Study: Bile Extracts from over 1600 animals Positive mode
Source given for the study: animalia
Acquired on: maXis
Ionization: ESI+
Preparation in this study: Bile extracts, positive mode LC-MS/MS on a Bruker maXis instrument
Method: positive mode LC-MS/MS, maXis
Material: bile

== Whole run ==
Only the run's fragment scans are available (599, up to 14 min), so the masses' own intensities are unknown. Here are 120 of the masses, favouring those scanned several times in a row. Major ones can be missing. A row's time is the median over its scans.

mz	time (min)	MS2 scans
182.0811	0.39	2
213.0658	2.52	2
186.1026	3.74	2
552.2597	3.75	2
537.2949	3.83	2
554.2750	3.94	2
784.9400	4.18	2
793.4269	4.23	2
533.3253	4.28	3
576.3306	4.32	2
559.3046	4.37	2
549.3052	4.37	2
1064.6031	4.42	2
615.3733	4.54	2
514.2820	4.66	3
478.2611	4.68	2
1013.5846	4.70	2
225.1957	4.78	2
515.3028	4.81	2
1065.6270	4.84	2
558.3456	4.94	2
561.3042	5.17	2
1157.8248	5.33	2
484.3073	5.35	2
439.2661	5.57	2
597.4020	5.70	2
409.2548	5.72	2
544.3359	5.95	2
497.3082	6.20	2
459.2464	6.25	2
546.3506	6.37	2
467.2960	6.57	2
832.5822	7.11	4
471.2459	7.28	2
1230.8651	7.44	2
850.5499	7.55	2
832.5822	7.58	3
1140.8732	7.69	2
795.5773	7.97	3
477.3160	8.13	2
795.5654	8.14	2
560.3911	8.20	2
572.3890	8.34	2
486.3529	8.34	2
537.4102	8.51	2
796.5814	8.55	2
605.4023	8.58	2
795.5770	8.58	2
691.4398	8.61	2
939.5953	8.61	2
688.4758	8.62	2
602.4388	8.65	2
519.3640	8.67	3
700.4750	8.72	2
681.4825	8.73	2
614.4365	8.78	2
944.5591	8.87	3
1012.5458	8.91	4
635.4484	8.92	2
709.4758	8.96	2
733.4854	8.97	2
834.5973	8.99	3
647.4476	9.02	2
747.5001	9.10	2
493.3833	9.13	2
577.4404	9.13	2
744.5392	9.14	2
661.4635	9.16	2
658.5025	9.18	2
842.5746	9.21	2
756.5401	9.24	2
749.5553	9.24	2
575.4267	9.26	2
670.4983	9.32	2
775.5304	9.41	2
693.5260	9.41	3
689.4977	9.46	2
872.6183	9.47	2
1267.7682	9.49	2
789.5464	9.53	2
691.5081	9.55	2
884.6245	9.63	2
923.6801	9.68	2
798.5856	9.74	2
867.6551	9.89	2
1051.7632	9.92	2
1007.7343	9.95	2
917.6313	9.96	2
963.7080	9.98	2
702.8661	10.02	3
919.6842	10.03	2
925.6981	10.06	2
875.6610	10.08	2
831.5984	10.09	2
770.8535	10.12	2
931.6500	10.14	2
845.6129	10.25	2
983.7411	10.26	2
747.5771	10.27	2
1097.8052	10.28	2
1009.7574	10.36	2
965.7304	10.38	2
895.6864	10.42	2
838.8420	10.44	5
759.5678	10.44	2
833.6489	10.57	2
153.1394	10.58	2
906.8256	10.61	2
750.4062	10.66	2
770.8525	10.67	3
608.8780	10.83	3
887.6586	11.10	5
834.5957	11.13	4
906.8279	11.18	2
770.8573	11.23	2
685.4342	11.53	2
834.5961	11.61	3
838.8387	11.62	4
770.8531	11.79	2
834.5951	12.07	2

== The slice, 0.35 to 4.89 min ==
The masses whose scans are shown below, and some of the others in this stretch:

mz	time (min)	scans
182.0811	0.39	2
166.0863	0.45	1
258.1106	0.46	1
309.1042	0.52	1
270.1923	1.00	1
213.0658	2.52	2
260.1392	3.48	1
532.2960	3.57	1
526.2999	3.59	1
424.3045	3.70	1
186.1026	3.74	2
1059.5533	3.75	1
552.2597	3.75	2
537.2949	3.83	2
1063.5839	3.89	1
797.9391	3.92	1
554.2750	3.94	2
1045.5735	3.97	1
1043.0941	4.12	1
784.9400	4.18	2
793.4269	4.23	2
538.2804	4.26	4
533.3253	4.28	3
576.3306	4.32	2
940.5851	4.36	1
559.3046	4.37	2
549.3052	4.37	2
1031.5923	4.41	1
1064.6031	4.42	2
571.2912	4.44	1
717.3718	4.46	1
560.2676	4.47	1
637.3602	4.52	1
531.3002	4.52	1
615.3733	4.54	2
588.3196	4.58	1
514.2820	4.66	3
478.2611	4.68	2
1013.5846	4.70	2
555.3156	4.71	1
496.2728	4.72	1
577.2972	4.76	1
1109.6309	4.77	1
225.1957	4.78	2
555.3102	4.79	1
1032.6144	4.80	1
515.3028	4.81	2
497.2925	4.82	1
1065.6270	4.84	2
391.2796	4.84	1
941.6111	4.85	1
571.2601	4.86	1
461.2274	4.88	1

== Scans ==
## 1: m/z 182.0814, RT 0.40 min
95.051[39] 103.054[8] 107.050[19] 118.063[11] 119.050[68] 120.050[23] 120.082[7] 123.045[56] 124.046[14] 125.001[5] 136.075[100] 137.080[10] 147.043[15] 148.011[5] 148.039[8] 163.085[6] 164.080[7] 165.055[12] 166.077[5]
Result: [M+H]+ of C9H11NO3. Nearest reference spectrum Tyrosine, NC(Cc1ccc(O)cc1)C(=O)O; the fit is partial, so an isomer is as likely.

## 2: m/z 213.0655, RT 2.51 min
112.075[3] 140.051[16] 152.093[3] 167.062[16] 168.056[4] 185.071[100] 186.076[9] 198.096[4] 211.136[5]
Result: Neutral losses: CO to 185.071. C12H9N2O2+; most likely C12H8N2O2 as [M+H]+. No structure assigned. This scan alone may not settle the call. Confidence 0.80.
Candidates for C12H8N2O2 [M+H]+, with the chance of each:
9H-beta-carboline-3-carboxylic acid, O=C(O)c1cc2c3ccccc3nc-2c[nH]1 0.11
9H-pyrido[3,4-b]indole-3-carboxylic acid, O=C(O)c1cc2c(cn1)[nH]c1ccccc12 0.04
something else 0.85

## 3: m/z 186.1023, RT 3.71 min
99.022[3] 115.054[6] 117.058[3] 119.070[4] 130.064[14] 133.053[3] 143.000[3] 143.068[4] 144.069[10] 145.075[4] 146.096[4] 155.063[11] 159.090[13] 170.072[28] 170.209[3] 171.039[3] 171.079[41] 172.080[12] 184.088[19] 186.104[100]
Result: C11H12N3+; most likely C11H11N3 as [M+H]+. No structure assigned. Confidence 0.86.
Candidates for C11H11N3 [M+H]+, with the chance of each:
N-methyl-5-phenylpyrimidin-2-amine, CNc1ncc(-c2ccccc2)cn1 0.38
something else 0.62

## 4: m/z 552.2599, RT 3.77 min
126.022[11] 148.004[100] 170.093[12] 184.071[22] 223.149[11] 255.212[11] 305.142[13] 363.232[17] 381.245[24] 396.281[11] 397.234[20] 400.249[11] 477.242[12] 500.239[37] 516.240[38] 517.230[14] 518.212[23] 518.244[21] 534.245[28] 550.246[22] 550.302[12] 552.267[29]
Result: Neutral losses: 2 H2O to 516.240. Best ion formula, uncertain: C26H43NNaO8S+. Confidence 0.52.

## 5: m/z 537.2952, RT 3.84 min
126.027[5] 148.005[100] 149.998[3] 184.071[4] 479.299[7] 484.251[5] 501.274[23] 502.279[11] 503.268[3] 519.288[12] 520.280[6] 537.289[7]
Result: C26H46N2NaO6S+ fits the precursor's mass; [M+Na]+ of C26H46N2O6S. Structure not assigned.

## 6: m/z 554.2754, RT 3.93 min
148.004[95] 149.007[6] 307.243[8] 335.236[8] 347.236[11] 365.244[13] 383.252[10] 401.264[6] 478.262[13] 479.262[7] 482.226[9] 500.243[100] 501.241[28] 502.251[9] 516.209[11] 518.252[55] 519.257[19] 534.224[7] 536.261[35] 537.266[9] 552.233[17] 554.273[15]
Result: Neutral losses: 2 H2O to 518.252, 3 H2O to 500.243. [M+Na]+ of C26H45NO8S; a weak lead is CC(CC(O)C(=O)NCCS(=O)(=O)O)C1CCC2C3C(O)CC4CC(O)CCC4(C)C3CC(O)C12C or something close to it. Confidence 0.51. Likely class: Steroids and steroid derivatives.
Candidates for C26H45NO8S [M+Na]+, with the chance of each:
CC(CC(O)C(=O)NCCS(=O)(=O)O)C1CCC2C3C(O)CC4CC(O)CCC4(C)C3CC(O)C12C 0.39
CC(CC(O)C(=O)NCCS(=O)(=O)O)C1CC(O)C2C3C(O)CC4CC(O)CCC4(C)C3CCC12C 0.05
something else 0.56

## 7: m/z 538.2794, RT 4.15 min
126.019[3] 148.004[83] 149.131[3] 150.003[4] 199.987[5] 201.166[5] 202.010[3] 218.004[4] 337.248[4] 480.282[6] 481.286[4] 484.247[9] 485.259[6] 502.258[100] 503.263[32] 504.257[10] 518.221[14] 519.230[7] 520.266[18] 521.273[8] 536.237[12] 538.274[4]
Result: Ion formula C26H45NNaO7S+; adduct and structure open. Confidence 1.00.

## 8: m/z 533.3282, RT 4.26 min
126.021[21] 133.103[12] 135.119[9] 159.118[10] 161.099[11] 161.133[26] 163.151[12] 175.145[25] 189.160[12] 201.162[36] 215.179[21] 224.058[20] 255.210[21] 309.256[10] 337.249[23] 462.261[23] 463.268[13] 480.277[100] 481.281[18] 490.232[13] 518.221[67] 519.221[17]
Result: Tentatively CC(CC(O)C(=O)NCCS(=O)(=O)O)C1CCC2C3C(O)CC4CC(O)CCC4(C)C3CCC12C (C26H45NO7S, [M+NH4]+). Confidence 0.57.
Candidates for C26H45NO7S [M+NH4]+, with the chance of each:
CC(CC(O)C(=O)NCCS(=O)(=O)O)C1CCC2C3C(O)CC4CC(O)CCC4(C)C3CCC12C 0.57
CC(O)(CCC(=O)NCCS(=O)(=O)O)C1CCC2C3C(O)CC4CC(O)CCC4(C)C3CCC21C (in silico) 0.03
something else 0.40

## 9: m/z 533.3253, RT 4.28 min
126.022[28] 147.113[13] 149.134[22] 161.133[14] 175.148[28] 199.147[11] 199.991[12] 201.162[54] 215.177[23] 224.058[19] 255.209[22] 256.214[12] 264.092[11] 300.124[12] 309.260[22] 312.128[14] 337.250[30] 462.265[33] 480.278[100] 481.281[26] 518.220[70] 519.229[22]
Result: Tentatively CC(CC(O)C(=O)NCCS(=O)(=O)O)C1CCC2C3C(O)CC4CC(O)CCC4(C)C3CCC12C (C26H45NO7S, [M+NH4]+). Confidence 0.57. Likely class: Steroids and steroid derivatives.
Candidates for C26H45NO7S [M+NH4]+, with the chance of each:
CC(CC(O)C(=O)NCCS(=O)(=O)O)C1CCC2C3C(O)CC4CC(O)CCC4(C)C3CCC12C 0.57
CC(O)(CCC(=O)NCCS(=O)(=O)O)C1CCC2C3C(O)CC4CC(O)CCC4(C)C3CCC21C (in silico) 0.03
something else 0.40

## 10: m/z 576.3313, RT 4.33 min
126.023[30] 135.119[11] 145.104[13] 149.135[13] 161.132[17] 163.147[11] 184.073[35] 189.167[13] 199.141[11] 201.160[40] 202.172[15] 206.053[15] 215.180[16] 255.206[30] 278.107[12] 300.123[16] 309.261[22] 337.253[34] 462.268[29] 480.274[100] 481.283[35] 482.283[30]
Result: Unknown.

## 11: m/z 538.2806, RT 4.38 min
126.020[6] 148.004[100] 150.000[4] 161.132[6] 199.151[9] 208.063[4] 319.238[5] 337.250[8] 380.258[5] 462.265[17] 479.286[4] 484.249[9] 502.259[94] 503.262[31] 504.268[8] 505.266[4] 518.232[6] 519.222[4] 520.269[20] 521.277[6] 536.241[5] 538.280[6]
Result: Appears at about the same time as scan 8, and together they fit one molecule, C26H45NO7S, as [M+NH4]+ there and [M+Na]+ here. So this ion is probably C26H45NNaO7S+.

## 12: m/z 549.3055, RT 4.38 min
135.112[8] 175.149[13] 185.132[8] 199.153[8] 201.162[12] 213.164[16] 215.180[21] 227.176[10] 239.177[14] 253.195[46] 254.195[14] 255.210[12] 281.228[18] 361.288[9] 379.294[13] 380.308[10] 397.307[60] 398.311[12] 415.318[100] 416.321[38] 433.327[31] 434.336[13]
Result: Ion formula C27H49O9S+; adduct and structure open. This scan alone may not settle the call. Much of the strong signal is not assigned to this ion.

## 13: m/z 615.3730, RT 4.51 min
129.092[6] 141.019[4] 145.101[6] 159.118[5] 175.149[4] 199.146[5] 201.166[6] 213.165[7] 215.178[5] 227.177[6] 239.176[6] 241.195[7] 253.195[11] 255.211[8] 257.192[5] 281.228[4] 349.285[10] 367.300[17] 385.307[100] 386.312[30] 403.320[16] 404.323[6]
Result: Level 3: related to the [M+H]+ ion of Cholic acid glucuronide, CC(CCC(=O)O)C1CCC2C3C(O)CC4CC(OC5OC(C(=O)O)C(O)C(O)C5O)CCC4(C)C3CC(O)C12C, with +C2H6 (+30.0470 Da). So [M+H]+ of C32H54O11. Treat the relationship as a lead only.

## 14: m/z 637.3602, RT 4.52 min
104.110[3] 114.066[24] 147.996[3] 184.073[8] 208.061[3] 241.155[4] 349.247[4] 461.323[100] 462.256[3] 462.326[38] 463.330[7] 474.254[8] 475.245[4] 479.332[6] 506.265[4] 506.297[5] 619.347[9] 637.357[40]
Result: Comes out with scan 13, and together they fit one molecule, C32H54O11, as [M+H]+ there and [M+Na]+ here. That would make the ion C32H54NaO11+.

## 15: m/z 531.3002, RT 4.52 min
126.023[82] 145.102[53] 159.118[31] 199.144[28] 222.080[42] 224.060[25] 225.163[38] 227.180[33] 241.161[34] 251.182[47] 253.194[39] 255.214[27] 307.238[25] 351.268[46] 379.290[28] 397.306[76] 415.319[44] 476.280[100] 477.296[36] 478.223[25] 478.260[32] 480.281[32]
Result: Ion formula C27H47O8S+; adduct and structure open. This scan alone may not settle the call. Confidence 0.94.
Candidates for C27H48O9S [M+H-H2O]+, with the chance of each:
5beta-scymnol sulfate, CC(CCC(O)C(CO)COS(=O)(=O)O)C1CCC2C3C(O)CC4CC(O)CCC4(C)C3CC(O)C12C 0.16
something else 0.84

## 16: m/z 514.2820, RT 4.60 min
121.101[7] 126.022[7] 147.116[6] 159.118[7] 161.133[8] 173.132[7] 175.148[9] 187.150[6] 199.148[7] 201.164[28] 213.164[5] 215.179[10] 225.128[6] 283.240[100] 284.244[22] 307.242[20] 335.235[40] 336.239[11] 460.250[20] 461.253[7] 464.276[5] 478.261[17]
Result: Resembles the [M+H]+ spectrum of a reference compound (CC(CC(=O)NCCS(=O)(=O)O)C1CCC2C3C(O)CC4CC(O)CCC4(C)C3CCC12C, m/z 486.2884); the precursor differs by +CO. That gives C26H43NO7S ([M+H]+). The scaffold is a hypothesis.

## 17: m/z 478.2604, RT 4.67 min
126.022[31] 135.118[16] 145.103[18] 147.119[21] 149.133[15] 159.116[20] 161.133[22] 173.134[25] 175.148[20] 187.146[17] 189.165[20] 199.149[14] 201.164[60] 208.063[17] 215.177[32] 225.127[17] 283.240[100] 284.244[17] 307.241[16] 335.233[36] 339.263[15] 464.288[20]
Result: Comes out with scan 16, and the two masses fit one molecule, C26H43NO7S, as [M+H]+ there and [M+H-2H2O]+ here. That would make the ion C26H40NO5S+.

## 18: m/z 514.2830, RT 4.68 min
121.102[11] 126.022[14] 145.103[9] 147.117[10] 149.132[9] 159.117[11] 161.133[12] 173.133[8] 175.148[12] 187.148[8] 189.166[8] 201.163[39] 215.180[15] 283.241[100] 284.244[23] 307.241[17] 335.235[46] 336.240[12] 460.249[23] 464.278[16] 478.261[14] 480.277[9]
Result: C26H44NO7S+; most likely C26H43NO7S as [M+H]+. No structure assigned. Confidence 0.74.
Candidates for C26H43NO7S [M+H]+, with the chance of each:
CC(CC(=O)C(=O)NCCS(=O)(=O)O)C1CCC2C3C(O)CC4CC(O)CCC4(C)C3CCC12C (in silico) 0.15
CC(C=CC(=O)NCCS(=O)(=O)O)C1CCC2C3C(O)C(O)C4CC(O)CCC4(C)C3CCC12C 0.04
something else 0.81

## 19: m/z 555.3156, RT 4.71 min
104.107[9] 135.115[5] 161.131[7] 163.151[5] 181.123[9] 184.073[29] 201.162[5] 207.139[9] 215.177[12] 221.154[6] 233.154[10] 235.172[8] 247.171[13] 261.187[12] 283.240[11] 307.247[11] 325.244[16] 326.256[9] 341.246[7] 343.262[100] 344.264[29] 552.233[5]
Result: Likely CC(CC(=O)O)C1CCC2C3C(O)CC4CC(OC5OC(C(=O)O)C(O)C(O)C5O)CCC4(C)C3CCC12C or a close isomer (C29H46O10, [M+H]+). This scan alone may not settle the call. Confidence 0.85.
Candidates for C29H46O10 [M+H]+, with the chance of each:
CC(CC(=O)O)C1CCC2C3C(O)CC4CC(OC5OC(C(=O)O)C(O)C(O)C5O)CCC4(C)C3CCC12C 0.40
CC(CC(=O)OC1OC(C(=O)O)C(O)C(O)C1O)C1CCC2C3C(O)CC4CC(O)CCC4(C)C3CCC12C 0.05
CC(CC(=O)O)C1CCC2C3CCC4CC(OC5OC(C(=O)O)C(O)C(O)C5O)CCC4(C)C3CC(O)C12C (in silico) 0.05
something else 0.50

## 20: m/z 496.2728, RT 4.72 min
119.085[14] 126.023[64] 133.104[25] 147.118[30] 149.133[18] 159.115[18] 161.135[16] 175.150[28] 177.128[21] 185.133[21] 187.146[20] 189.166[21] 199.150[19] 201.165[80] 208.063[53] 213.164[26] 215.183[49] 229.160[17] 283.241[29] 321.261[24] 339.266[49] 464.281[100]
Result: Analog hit: Taurochenodeoxycholic acid | CC(CCC(=O)NCCS(=O)(=O)O)C1CCC2C3C(O)CC4CC(O)CCC4(C)C3CCC12C | [M+H]+ | delta -4.0313 | -H4. Formula C26H41NO6S, [M+H]+. Probably four fewer hydrogens (two more double bonds or rings); the site is not known. Treat the relationship as a lead only.

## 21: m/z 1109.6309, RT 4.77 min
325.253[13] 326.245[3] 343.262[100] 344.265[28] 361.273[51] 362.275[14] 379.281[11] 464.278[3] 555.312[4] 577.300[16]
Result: Comes out with scan 19, and together they fit one molecule, C29H46O10, as [M+H]+ there and [2M+H]+ here. C29H46O10, [2M+H]+: CC(CC(=O)O)C1CCC2C3C(O)CC4CC(OC5OC(C(=O)O)C(O)C(O)C5O)CCC4(C)C3CCC12C or an isomer (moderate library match).

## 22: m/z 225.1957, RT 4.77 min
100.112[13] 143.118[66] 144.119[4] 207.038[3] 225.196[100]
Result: Dicyclohexylurea, O=C(NC1CCCCC1)NC1CCCCC1; C13H24N2O, [M+H]+. No standard was run. Confidence 0.93. Likely class: Organic carbonic acids and derivatives.
Candidates for C13H24N2O [M+H]+, with the chance of each:
Dicyclohexylurea, O=C(NC1CCCCC1)NC1CCCCC1 0.93
something else 0.07

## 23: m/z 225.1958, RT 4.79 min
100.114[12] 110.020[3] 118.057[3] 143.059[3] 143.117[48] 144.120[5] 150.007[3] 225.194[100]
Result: Tentatively Dicyclohexylurea, O=C(NC1CCCCC1)NC1CCCCC1 (C13H24N2O, [M+H]+). This scan alone may not settle the call. Confidence 0.59.
Candidates for C13H24N2O [M+H]+, with the chance of each:
Dicyclohexylurea, O=C(NC1CCCCC1)NC1CCCCC1 0.59
something else 0.41

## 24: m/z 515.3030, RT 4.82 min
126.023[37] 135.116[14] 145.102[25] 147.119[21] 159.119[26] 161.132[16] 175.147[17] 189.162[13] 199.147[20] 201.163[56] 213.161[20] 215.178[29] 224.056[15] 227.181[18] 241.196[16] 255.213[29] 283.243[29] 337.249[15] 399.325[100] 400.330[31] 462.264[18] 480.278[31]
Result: Best ion formula, uncertain: C27H47O7S+. Confidence 0.88.

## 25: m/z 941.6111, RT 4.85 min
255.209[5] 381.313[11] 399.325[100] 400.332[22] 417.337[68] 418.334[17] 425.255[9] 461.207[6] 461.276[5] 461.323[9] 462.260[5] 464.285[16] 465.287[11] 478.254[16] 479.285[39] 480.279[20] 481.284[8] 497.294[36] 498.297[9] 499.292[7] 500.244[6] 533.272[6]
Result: Best ion formula, uncertain: C51H86N2NaO12+. Another ion of the same compound would help confirm this. Confidence 0.54.

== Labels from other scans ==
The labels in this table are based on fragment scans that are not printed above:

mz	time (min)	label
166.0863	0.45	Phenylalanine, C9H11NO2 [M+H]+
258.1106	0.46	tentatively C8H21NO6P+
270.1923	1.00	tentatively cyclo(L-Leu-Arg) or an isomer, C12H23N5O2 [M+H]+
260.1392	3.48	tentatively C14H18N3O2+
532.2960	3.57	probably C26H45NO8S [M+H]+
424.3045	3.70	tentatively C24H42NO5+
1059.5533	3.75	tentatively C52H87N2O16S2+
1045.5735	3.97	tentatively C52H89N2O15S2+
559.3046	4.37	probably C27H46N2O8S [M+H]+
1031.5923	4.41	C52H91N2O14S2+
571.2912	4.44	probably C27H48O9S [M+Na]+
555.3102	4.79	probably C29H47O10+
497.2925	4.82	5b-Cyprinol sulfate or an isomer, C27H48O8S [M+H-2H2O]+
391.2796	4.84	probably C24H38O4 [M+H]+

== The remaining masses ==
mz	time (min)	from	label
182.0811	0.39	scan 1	tentatively Tyrosine or an isomer, C9H11NO3 [M+H]+
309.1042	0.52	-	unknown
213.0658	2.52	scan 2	probably C12H8N2O2 [M+H]+
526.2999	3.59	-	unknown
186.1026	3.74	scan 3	probably C11H11N3 [M+H]+
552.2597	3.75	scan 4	tentatively C26H43NNaO8S+
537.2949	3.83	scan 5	probably C26H46N2O6S [M+Na]+
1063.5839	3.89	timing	probably [2M+H]+ of the molecule that gives 554.2750 (C26H45NO8S)
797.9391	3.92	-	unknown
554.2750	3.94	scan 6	tentatively CC(CC(O)C(=O)NCCS(=O)(=O)O)C1CCC2C3C(O)CC4CC(O)CCC4(C)C3CC(O)C12C or an isomer, C26H45NO8S [M+Na]+
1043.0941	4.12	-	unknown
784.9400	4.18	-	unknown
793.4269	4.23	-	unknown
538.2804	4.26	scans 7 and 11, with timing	probably [M+Na]+ of the molecule that gives 533.3253 (C26H45NO7S)
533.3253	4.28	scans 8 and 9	tentatively CC(CC(O)C(=O)NCCS(=O)(=O)O)C1CCC2C3C(O)CC4CC(O)CCC4(C)C3CCC12C, C26H45NO7S [M+NH4]+
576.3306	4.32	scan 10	unknown
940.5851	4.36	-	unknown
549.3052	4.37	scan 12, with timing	probably [M+H]+ of the molecule that gives 571.2912 (C27H48O9S)
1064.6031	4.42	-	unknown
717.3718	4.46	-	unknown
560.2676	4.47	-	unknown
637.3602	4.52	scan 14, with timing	probably [M+Na]+ of the molecule that gives 615.3733 (C32H54O11)
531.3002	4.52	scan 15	probably C27H47O8S+
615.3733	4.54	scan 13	probably C32H54O11 [M+H]+
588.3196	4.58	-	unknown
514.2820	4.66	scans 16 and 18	probably C26H43NO7S [M+H]+
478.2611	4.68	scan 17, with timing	probably [M+H-2H2O]+ of the molecule that gives 514.2820 (C26H43NO7S)
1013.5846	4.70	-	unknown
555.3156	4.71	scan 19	likely CC(CC(=O)O)C1CCC2C3C(O)CC4CC(OC5OC(C(=O)O)C(O)C(O)C5O)CCC4(C)C3CCC12C or an isomer, C29H46O10 [M+H]+
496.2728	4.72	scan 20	probably C26H41NO6S [M+H]+
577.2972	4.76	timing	probably [M+Na]+ of the molecule that gives 555.3156 (C29H46O10)
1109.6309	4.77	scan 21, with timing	probably [2M+H]+ of the molecule that gives 555.3156 (C29H46O10)
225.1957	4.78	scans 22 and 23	Dicyclohexylurea, C13H24N2O [M+H]+, usually a lab contaminant
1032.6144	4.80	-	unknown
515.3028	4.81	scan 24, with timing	probably [M+H-H2O]+ of the molecule that gives 497.2925 (5b-Cyprinol sulfate or an isomer)
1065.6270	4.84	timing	probably [2M+H]+ of the molecule that gives 497.2925 (5b-Cyprinol sulfate or an isomer)
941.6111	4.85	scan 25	tentatively C51H86N2NaO12+
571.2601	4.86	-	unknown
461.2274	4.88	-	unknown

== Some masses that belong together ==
- At 3.94 min, 2 masses probably come from one molecule, tentatively CC(CC(O)C(=O)NCCS(=O)(=O)O)C1CCC2C3C(O)CC4CC(O)CCC4(C)C3CC(O)C12C or an isomer (C26H45NO8S): 554.2750 [M+Na]+ and 1063.5839 [2M+H]+.
- At 4.28 min, 2 masses probably come from one molecule, tentatively CC(CC(O)C(=O)NCCS(=O)(=O)O)C1CCC2C3C(O)CC4CC(O)CCC4(C)C3CCC12C (C26H45NO7S): 533.3253 [M+NH4]+ and 538.2804 [M+Na]+.
- At 4.44 min, 2 masses probably come from one molecule, C27H48O9S: 571.2912 [M+Na]+ and 549.3052 [M+H]+.
- At 4.54 min, 2 masses probably come from one molecule, C32H54O11: 615.3733 [M+H]+ and 637.3602 [M+Na]+.
- At 4.66 min, 2 masses probably come from one molecule, C26H43NO7S: 514.2820 [M+H]+ and 478.2611 [M+H-2H2O]+.
- At 4.71 min, 3 masses probably come from one molecule, likely CC(CC(=O)O)C1CCC2C3C(O)CC4CC(OC5OC(C(=O)O)C(O)C(O)C5O)CCC4(C)C3CCC12C or an isomer (C29H46O10): 555.3156 [M+H]+, 577.2972 [M+Na]+ and 1109.6309 [2M+H]+.
- At 4.82 min, 3 masses probably come from one molecule, 5b-Cyprinol sulfate or an isomer (C27H48O8S): 497.2925 [M+H-2H2O]+, 515.3028 [M+H-H2O]+ and 1065.6270 [2M+H]+.